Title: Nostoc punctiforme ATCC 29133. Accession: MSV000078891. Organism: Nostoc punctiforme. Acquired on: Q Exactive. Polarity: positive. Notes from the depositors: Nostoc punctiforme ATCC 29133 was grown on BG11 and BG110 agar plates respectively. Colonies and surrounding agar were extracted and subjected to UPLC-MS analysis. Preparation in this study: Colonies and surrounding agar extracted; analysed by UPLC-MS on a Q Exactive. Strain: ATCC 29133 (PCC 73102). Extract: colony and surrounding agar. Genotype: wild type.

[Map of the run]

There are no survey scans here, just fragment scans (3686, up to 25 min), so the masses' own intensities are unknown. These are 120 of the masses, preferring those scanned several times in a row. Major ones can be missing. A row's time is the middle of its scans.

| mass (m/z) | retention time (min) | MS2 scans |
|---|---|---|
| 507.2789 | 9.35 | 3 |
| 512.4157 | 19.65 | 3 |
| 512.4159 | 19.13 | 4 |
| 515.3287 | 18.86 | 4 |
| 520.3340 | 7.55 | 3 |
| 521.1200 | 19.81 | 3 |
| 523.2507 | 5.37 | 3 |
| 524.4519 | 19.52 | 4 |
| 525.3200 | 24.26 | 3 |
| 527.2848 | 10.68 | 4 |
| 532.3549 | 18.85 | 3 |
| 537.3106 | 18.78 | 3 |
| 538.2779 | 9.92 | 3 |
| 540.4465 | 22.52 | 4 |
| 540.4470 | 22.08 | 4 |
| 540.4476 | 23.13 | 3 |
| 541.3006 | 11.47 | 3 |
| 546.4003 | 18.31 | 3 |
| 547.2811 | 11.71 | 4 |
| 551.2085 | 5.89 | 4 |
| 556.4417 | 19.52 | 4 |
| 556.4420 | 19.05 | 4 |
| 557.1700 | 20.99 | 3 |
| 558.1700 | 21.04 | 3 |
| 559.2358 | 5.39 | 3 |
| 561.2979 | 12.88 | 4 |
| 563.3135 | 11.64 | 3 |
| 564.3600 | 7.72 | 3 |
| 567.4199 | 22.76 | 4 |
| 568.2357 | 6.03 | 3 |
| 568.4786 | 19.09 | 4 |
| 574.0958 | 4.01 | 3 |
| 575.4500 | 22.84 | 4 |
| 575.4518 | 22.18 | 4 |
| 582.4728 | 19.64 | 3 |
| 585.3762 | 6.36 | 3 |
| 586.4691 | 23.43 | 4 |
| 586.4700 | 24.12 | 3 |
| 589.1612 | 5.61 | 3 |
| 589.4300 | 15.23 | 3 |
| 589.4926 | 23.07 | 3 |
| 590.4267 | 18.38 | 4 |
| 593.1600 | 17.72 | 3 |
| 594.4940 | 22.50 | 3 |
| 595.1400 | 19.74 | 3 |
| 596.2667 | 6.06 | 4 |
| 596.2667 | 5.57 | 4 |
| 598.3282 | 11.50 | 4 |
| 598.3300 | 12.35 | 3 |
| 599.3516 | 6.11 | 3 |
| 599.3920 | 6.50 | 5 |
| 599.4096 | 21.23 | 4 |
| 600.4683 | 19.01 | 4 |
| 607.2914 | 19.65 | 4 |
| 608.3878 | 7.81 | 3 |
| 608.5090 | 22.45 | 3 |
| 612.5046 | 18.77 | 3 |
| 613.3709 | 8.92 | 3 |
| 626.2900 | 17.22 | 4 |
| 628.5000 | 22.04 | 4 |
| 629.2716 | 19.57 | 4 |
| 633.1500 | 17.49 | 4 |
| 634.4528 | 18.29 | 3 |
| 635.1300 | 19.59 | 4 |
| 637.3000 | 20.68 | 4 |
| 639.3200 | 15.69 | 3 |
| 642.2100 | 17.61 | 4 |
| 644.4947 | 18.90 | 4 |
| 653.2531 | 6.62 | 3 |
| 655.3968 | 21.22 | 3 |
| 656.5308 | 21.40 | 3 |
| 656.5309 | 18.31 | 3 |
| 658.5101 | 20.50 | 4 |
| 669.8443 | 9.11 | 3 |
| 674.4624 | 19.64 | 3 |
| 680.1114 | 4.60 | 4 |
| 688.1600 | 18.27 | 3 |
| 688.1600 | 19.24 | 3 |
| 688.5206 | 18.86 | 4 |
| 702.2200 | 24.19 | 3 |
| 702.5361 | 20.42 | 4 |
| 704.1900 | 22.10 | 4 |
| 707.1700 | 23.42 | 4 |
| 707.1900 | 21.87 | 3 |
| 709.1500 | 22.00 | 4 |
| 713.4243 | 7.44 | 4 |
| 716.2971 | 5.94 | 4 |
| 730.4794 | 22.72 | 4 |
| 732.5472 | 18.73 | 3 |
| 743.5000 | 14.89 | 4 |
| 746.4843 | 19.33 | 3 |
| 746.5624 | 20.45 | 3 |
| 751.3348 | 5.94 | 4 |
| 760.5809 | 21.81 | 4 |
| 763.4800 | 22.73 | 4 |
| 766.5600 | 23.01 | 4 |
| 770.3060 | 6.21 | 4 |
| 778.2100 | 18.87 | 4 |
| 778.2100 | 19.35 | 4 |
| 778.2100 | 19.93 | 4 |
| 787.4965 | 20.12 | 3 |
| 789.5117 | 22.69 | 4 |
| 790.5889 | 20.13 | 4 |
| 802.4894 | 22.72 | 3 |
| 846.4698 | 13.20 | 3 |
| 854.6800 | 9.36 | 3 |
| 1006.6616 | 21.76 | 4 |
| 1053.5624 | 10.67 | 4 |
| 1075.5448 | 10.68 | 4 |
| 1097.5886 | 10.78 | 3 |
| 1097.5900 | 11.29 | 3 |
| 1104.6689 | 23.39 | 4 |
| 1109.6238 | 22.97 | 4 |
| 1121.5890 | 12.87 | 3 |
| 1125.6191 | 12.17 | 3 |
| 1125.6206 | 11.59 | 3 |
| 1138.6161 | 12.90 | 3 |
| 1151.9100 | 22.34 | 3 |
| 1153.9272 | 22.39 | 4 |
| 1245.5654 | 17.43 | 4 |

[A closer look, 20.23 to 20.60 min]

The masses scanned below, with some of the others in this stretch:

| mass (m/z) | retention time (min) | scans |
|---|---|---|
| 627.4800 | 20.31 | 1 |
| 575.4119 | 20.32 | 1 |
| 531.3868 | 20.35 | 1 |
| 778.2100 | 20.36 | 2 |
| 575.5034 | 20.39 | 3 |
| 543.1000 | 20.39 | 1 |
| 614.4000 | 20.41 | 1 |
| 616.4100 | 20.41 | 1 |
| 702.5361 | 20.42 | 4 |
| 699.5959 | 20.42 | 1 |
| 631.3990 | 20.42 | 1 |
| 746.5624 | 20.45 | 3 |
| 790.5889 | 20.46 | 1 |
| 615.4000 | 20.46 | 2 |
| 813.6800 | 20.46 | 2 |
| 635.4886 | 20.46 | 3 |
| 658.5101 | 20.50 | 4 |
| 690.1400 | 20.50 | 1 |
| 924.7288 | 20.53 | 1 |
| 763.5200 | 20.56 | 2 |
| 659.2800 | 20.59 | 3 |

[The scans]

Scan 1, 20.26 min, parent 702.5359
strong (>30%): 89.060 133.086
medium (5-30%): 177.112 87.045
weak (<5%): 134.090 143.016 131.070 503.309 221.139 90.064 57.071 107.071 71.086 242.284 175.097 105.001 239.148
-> Tentative composition C35H76NO12+. Estimated probability 0.58.
Annotated peaks:
  87.045: C4H7O2+
  89.060: C4H9O2+
  133.086: C6H13O3+
  177.112: C8H17O4+
Chance of each structure for C35H72O12 [M+NH4]+:
  0.41 CCCCCCCCCCCCCOCCOCCOCCOCCOCCOCCOCCOCCOCCOCCOCCO
  0.59 something else

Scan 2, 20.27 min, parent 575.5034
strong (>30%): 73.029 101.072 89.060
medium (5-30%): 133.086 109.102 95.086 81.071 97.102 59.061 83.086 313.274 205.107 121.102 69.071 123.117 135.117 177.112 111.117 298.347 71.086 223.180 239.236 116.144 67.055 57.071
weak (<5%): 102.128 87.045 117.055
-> Tentative composition C37H67O4+.
Annotated peaks:
  57.071: C4H9+
  67.055: C5H7+
  69.071: C5H9+
  71.086: C5H11+
  73.029: C3H5O2+
  81.071: C6H9+
  83.086: C6H11+
  95.086: C7H11+
  97.102: C7H13+
  109.102: C8H13+
  111.117: C8H15+
  121.102: C9H13+
  123.117: C9H15+
  135.117: C10H15+
  313.274: C19H37O3+

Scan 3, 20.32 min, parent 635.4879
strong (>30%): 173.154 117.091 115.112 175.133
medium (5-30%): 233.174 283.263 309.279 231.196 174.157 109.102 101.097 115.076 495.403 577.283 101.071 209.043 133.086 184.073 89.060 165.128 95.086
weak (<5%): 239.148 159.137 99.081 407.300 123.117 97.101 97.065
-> Small ions: 115.076 C6H11O2+, 109.102 C8H13+, 101.097 C6H13O+, 101.071 C4H9N2O+, 95.086 C7H11+, 89.060 C4H9O2+. No formula scored well. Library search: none.

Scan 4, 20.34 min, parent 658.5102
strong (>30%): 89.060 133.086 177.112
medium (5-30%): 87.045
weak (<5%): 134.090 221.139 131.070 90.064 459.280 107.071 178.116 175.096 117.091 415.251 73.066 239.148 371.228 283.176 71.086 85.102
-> Ion C33H72NO11+, likely [M+NH4]+ of C33H68O11; structure open. Estimated probability 0.78.
Annotated peaks:
  87.045: C4H7O2+
  89.060: C4H9O2+
  131.070: C6H11O3+
  133.086: C6H13O3+
  177.112: C8H17O4+
  221.139: C10H21O5+
Chance of each structure for C33H68O11 [M+NH4]+:
  0.23 C13-Alcohol-10-ethoxylate, CCCCCCCCCCCCCOCCOCCOCCOCCOCCOCCOCCOCCOCCOCCO
  0.20 CCCCCCCCCCCC(C)OCCOCCOCCOCCOCCOCCOCCOCCOCCOCCO
  0.05 CC(C)CCCCCCCCCCOCCOCCOCCOCCOCCOCCOCCOCCOCCOCCO
  0.52 something else

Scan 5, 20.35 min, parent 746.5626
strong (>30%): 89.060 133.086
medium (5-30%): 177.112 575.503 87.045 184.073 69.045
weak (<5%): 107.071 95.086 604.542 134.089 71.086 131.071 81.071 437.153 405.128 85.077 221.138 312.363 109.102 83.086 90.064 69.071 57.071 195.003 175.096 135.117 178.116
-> Tentative composition C37H80NO13+. Estimated probability 0.66.
Annotated peaks:
  71.086: C5H11+
  87.045: C4H7O2+
  89.060: C4H9O2+
  95.086: C7H11+
  107.071: C4H11O3+
  131.071: C6H11O3+
  133.086: C6H13O3+
  177.112: C8H17O4+
Chance of each structure for C37H76O13 [M+NH4]+:
  0.16 CCCCCCCCCCCCCOCCOCCOCCOCCOCCOCCOCCOCCOCCOCCOCCOCCO
  0.06 CCCCCCCCCCCC(C)OCCOCCOCCOCCOCCOCCOCCOCCOCCOCCOCCOCCO (in silico)
  0.78 something else

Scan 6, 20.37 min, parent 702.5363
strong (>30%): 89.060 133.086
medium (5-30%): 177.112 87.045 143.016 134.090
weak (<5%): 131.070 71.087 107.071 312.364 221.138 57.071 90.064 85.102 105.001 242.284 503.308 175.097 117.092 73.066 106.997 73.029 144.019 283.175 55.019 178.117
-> Tentative composition C35H76NO12+. Estimated probability 0.58.
Annotated peaks:
  71.087: C5H11+
  87.045: C4H7O2+
  89.060: C4H9O2+
  107.071: C4H11O3+
  131.070: C6H11O3+
  133.086: C6H13O3+
  177.112: C8H17O4+
Chance of each structure for C35H72O12 [M+NH4]+:
  0.41 CCCCCCCCCCCCCOCCOCCOCCOCCOCCOCCOCCOCCOCCOCCOCCO
  0.59 something else

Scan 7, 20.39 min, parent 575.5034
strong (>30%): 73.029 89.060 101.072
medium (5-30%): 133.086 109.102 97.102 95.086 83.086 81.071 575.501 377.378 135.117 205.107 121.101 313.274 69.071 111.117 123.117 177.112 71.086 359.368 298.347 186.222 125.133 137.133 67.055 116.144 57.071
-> Tentative composition C37H67O4+.
Annotated peaks:
  57.071: C4H9+
  67.055: C5H7+
  69.071: C5H9+
  71.086: C5H11+
  73.029: C3H5O2+
  81.071: C6H9+
  83.086: C6H11+
  95.086: C7H11+
  97.102: C7H13+
  109.102: C8H13+
  111.117: C8H15+
  121.101: C9H13+
  123.117: C9H15+
  125.133: C9H17+
  135.117: C10H15+
  137.133: C10H17+
  313.274: C19H37O3+
  359.368: C26H47+
  377.378: C26H49O+
  575.501: precursor

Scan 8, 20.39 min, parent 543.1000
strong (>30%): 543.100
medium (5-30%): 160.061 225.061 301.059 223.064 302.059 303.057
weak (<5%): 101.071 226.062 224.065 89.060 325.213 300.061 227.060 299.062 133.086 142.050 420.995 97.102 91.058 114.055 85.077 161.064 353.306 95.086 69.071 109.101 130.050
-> Small ions: 130.050 C5H8NO3+, 114.055 C5H8NO2+, 109.101 C8H13+, 101.071 C4H9N2O+, 97.102 C7H13+, 95.086 C7H11+, 89.060 C4H9O2+, 85.077 C4H9N2+, 69.071 C5H9+. Possible markers: 89.060 (polyethylene glycol unit). No formula scored well. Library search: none.

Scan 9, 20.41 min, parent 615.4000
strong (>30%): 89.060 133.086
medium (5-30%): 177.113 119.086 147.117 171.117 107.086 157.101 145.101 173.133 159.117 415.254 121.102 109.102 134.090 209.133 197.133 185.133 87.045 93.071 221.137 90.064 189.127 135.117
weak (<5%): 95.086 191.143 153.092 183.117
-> Small ions: 173.133 C13H17+, 171.117 C13H15+, 159.117 C12H15+, 157.101 C12H13+, 147.117 C11H15+, 145.101 C11H13+, 135.117 C10H15+, 121.102 C9H13+, 119.086 C9H11+, 109.102 C8H13+, 107.086 C8H11+, 93.071 C7H9+, 89.060 C4H9O2+, 87.045 C4H7O2+. Possible markers: 89.060 (polyethylene glycol unit). Tentative formulas, best first: C35H55N2O7+, score 0.13. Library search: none.

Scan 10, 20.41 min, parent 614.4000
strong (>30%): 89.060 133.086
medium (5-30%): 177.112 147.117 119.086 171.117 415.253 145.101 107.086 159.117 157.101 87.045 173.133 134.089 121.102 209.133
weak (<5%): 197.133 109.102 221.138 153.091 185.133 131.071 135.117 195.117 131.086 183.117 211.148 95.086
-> Small ions: 173.133 C13H17+, 171.117 C13H15+, 159.117 C12H15+, 157.101 C12H13+, 147.117 C11H15+, 145.101 C11H13+, 121.102 C9H13+, 119.086 C9H11+, 107.086 C8H11+, 89.060 C4H9O2+, 87.045 C4H7O2+. Possible markers: 89.060 (polyethylene glycol unit). No formula scored well. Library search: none.

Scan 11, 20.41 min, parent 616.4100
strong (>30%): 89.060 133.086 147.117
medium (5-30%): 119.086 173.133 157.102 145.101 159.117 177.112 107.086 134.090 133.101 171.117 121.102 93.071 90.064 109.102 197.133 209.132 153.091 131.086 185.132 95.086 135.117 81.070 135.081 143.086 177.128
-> Small ions: 173.133 C13H17+, 171.117 C13H15+, 159.117 C12H15+, 157.102 C12H13+, 147.117 C11H15+, 145.101 C11H13+, 143.086 C11H11+, 135.117 C10H15+, 133.101 C10H13+, 131.086 C10H11+, 121.102 C9H13+, 119.086 C9H11+, 109.102 C8H13+, 107.086 C8H11+, 95.086 C7H11+, 93.071 C7H9+, 89.060 C4H9O2+, 81.070 C6H9+. Possible markers: 89.060 (polyethylene glycol unit). No formula scored well. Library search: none.

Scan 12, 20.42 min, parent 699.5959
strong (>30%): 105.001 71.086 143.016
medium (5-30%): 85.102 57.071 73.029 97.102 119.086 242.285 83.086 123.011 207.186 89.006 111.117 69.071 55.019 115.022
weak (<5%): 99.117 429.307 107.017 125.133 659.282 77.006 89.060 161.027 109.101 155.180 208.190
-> Small ions: 119.086 C9H11+, 111.117 C8H15+, 97.102 C7H13+, 85.102 C6H13+, 83.086 C6H11+, 73.029 C3H5O2+, 71.086 C5H11+, 69.071 C5H9+, 57.071 C4H9+, 55.019 C3H3O+. Tentative formulas, best first: C42H83O5S+, score 0.10. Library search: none.

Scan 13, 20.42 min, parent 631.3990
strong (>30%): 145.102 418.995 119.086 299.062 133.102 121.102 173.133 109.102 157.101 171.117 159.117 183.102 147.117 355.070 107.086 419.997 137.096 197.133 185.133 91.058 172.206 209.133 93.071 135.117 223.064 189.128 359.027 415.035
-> Tentative composition C40H55O6+. Estimated probability 0.73.
Annotated peaks:
  93.071: C7H9+
  107.086: C8H11+
  109.102: C8H13+
  119.086: C9H11+
  121.102: C9H13+
  133.102: C10H13+
  135.117: C10H15+
  137.096: C9H13O+
  145.102: C11H13+
  147.117: C11H15+
  157.101: C12H13+
  159.117: C12H15+
  171.117: C13H15+
  173.133: C13H17+
  183.102: C10H15O3+
  185.133: C14H17+
  189.128: C13H17O+
  197.133: C15H17+
  209.133: C16H17+

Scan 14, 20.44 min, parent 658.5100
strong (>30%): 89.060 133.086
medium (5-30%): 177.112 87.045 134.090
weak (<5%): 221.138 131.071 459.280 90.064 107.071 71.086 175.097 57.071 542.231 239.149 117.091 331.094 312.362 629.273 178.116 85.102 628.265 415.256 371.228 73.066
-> Ion C33H72NO11+, likely [M+NH4]+ of C33H68O11; structure open. Estimated probability 0.77. Class: Organooxygen compounds.
Annotated peaks:
  87.045: C4H7O2+
  89.060: C4H9O2+
  131.071: C6H11O3+
  133.086: C6H13O3+
  177.112: C8H17O4+
Chance of each structure for C33H68O11 [M+NH4]+:
  0.23 C13-Alcohol-10-ethoxylate, CCCCCCCCCCCCCOCCOCCOCCOCCOCCOCCOCCOCCOCCOCCO
  0.20 CCCCCCCCCCCC(C)OCCOCCOCCOCCOCCOCCOCCOCCOCCOCCO
  0.05 CC(C)CCCCCCCCCCOCCOCCOCCOCCOCCOCCOCCOCCOCCOCCO
  0.52 something else

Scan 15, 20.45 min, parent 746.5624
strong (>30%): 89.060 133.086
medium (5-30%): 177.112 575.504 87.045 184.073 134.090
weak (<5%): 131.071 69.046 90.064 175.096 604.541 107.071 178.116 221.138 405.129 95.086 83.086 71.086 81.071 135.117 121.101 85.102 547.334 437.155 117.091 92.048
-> Tentative composition C37H80NO13+. Estimated probability 0.66.
Annotated peaks:
  87.045: C4H7O2+
  89.060: C4H9O2+
  131.071: C6H11O3+
  133.086: C6H13O3+
  177.112: C8H17O4+
Chance of each structure for C37H76O13 [M+NH4]+:
  0.16 CCCCCCCCCCCCCOCCOCCOCCOCCOCCOCCOCCOCCOCCOCCOCCOCCO
  0.06 CCCCCCCCCCCC(C)OCCOCCOCCOCCOCCOCCOCCOCCOCCOCCOCCOCCO (in silico)
  0.78 something else

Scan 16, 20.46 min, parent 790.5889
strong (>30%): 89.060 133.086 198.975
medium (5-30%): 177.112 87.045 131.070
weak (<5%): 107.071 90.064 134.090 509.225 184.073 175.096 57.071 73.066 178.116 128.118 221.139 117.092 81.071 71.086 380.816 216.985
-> Tentative composition C39H84NO14+. Estimated probability 0.58.
Annotated peaks:
  87.045: C4H7O2+
  89.060: C4H9O2+
  107.071: C4H11O3+
  131.070: C6H11O3+
  133.086: C6H13O3+
  177.112: C8H17O4+
Chance of each structure for C39H80O14 [M+NH4]+:
  0.47 CCCCCCCCCCCCCOCCOCCOCCOCCOCCOCCOCCOCCOCCOCCOCCOCCOCCO
  0.53 something else

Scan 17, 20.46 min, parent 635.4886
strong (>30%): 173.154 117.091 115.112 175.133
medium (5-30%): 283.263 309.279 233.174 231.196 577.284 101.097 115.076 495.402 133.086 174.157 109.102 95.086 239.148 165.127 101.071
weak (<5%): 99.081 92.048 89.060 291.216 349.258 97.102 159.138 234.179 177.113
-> Small ions: 109.102 C8H13+, 101.097 C6H13O+, 101.071 C4H9N2O+, 95.086 C7H11+. No formula scored well. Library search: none.

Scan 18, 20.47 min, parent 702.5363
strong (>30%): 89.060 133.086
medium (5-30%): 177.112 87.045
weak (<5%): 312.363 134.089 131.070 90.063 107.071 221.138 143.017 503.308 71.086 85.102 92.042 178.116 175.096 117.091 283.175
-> Tentative composition C35H76NO12+. Estimated probability 0.58.
Annotated peaks:
  87.045: C4H7O2+
  89.060: C4H9O2+
  133.086: C6H13O3+
  177.112: C8H17O4+
  312.363: C21H46N+
Chance of each structure for C35H72O12 [M+NH4]+:
  0.41 CCCCCCCCCCCCCOCCOCCOCCOCCOCCOCCOCCOCCOCCOCCOCCO
  0.59 something else

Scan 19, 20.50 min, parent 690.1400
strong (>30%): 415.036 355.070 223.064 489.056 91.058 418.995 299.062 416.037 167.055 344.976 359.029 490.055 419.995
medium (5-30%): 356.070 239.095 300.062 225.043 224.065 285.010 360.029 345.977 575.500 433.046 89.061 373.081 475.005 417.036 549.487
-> Likely siloxane background ion. Estimated probability 0.95.

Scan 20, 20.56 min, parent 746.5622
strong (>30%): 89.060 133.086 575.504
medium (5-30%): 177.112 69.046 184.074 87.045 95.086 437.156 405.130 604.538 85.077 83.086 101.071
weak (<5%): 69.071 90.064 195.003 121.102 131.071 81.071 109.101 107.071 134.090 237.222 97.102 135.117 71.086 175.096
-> Ion C37H80NO13+, likely [M+NH4]+ of C37H76O13; structure open. Estimated probability 0.81. Class: Organooxygen compounds.
Annotated peaks:
  69.071: C5H9+
  81.071: C6H9+
  83.086: C6H11+
  87.045: C4H7O2+
  89.060: C4H9O2+
  95.086: C7H11+
  121.102: C9H13+
  131.071: C6H11O3+
  133.086: C6H13O3+
  177.112: C8H17O4+
Chance of each structure for C37H76O13 [M+NH4]+:
  0.46 CCCCCCCCCCCCCOCCOCCOCCOCCOCCOCCOCCOCCOCCOCCOCCOCCO
  0.04 CC(C)CCCCCCCCCCOCCOCCOCCOCCOCCOCCOCCOCCOCCOCCOCCOCCO
  0.50 something else

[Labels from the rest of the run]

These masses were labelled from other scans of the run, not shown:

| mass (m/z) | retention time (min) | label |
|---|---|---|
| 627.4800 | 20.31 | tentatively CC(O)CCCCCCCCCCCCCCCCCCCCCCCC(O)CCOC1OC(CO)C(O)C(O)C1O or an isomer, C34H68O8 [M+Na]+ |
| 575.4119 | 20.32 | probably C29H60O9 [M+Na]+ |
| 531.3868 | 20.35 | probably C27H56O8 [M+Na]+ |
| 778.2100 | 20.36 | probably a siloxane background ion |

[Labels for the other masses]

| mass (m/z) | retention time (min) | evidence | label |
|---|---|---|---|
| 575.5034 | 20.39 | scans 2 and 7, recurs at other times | tentatively C37H67O4+ (perhaps background, or a peak's tail) |
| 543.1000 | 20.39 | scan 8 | not assigned |
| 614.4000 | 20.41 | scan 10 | not assigned |
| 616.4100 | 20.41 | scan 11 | not assigned |
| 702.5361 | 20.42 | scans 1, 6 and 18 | tentatively C35H76NO12+ |
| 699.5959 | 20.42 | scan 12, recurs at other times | not assigned (perhaps background, or a peak's tail) |
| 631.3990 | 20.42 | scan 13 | tentatively C40H55O6+ |
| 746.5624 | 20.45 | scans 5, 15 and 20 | probably C37H76O13 [M+NH4]+ |
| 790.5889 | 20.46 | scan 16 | tentatively C39H84NO14+ |
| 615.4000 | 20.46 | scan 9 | not assigned |
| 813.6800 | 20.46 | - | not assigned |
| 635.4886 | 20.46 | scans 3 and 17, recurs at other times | not assigned (perhaps background, or a peak's tail) |
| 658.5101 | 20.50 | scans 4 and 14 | probably C33H68O11 [M+NH4]+ |
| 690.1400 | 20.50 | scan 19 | probably a siloxane background ion |
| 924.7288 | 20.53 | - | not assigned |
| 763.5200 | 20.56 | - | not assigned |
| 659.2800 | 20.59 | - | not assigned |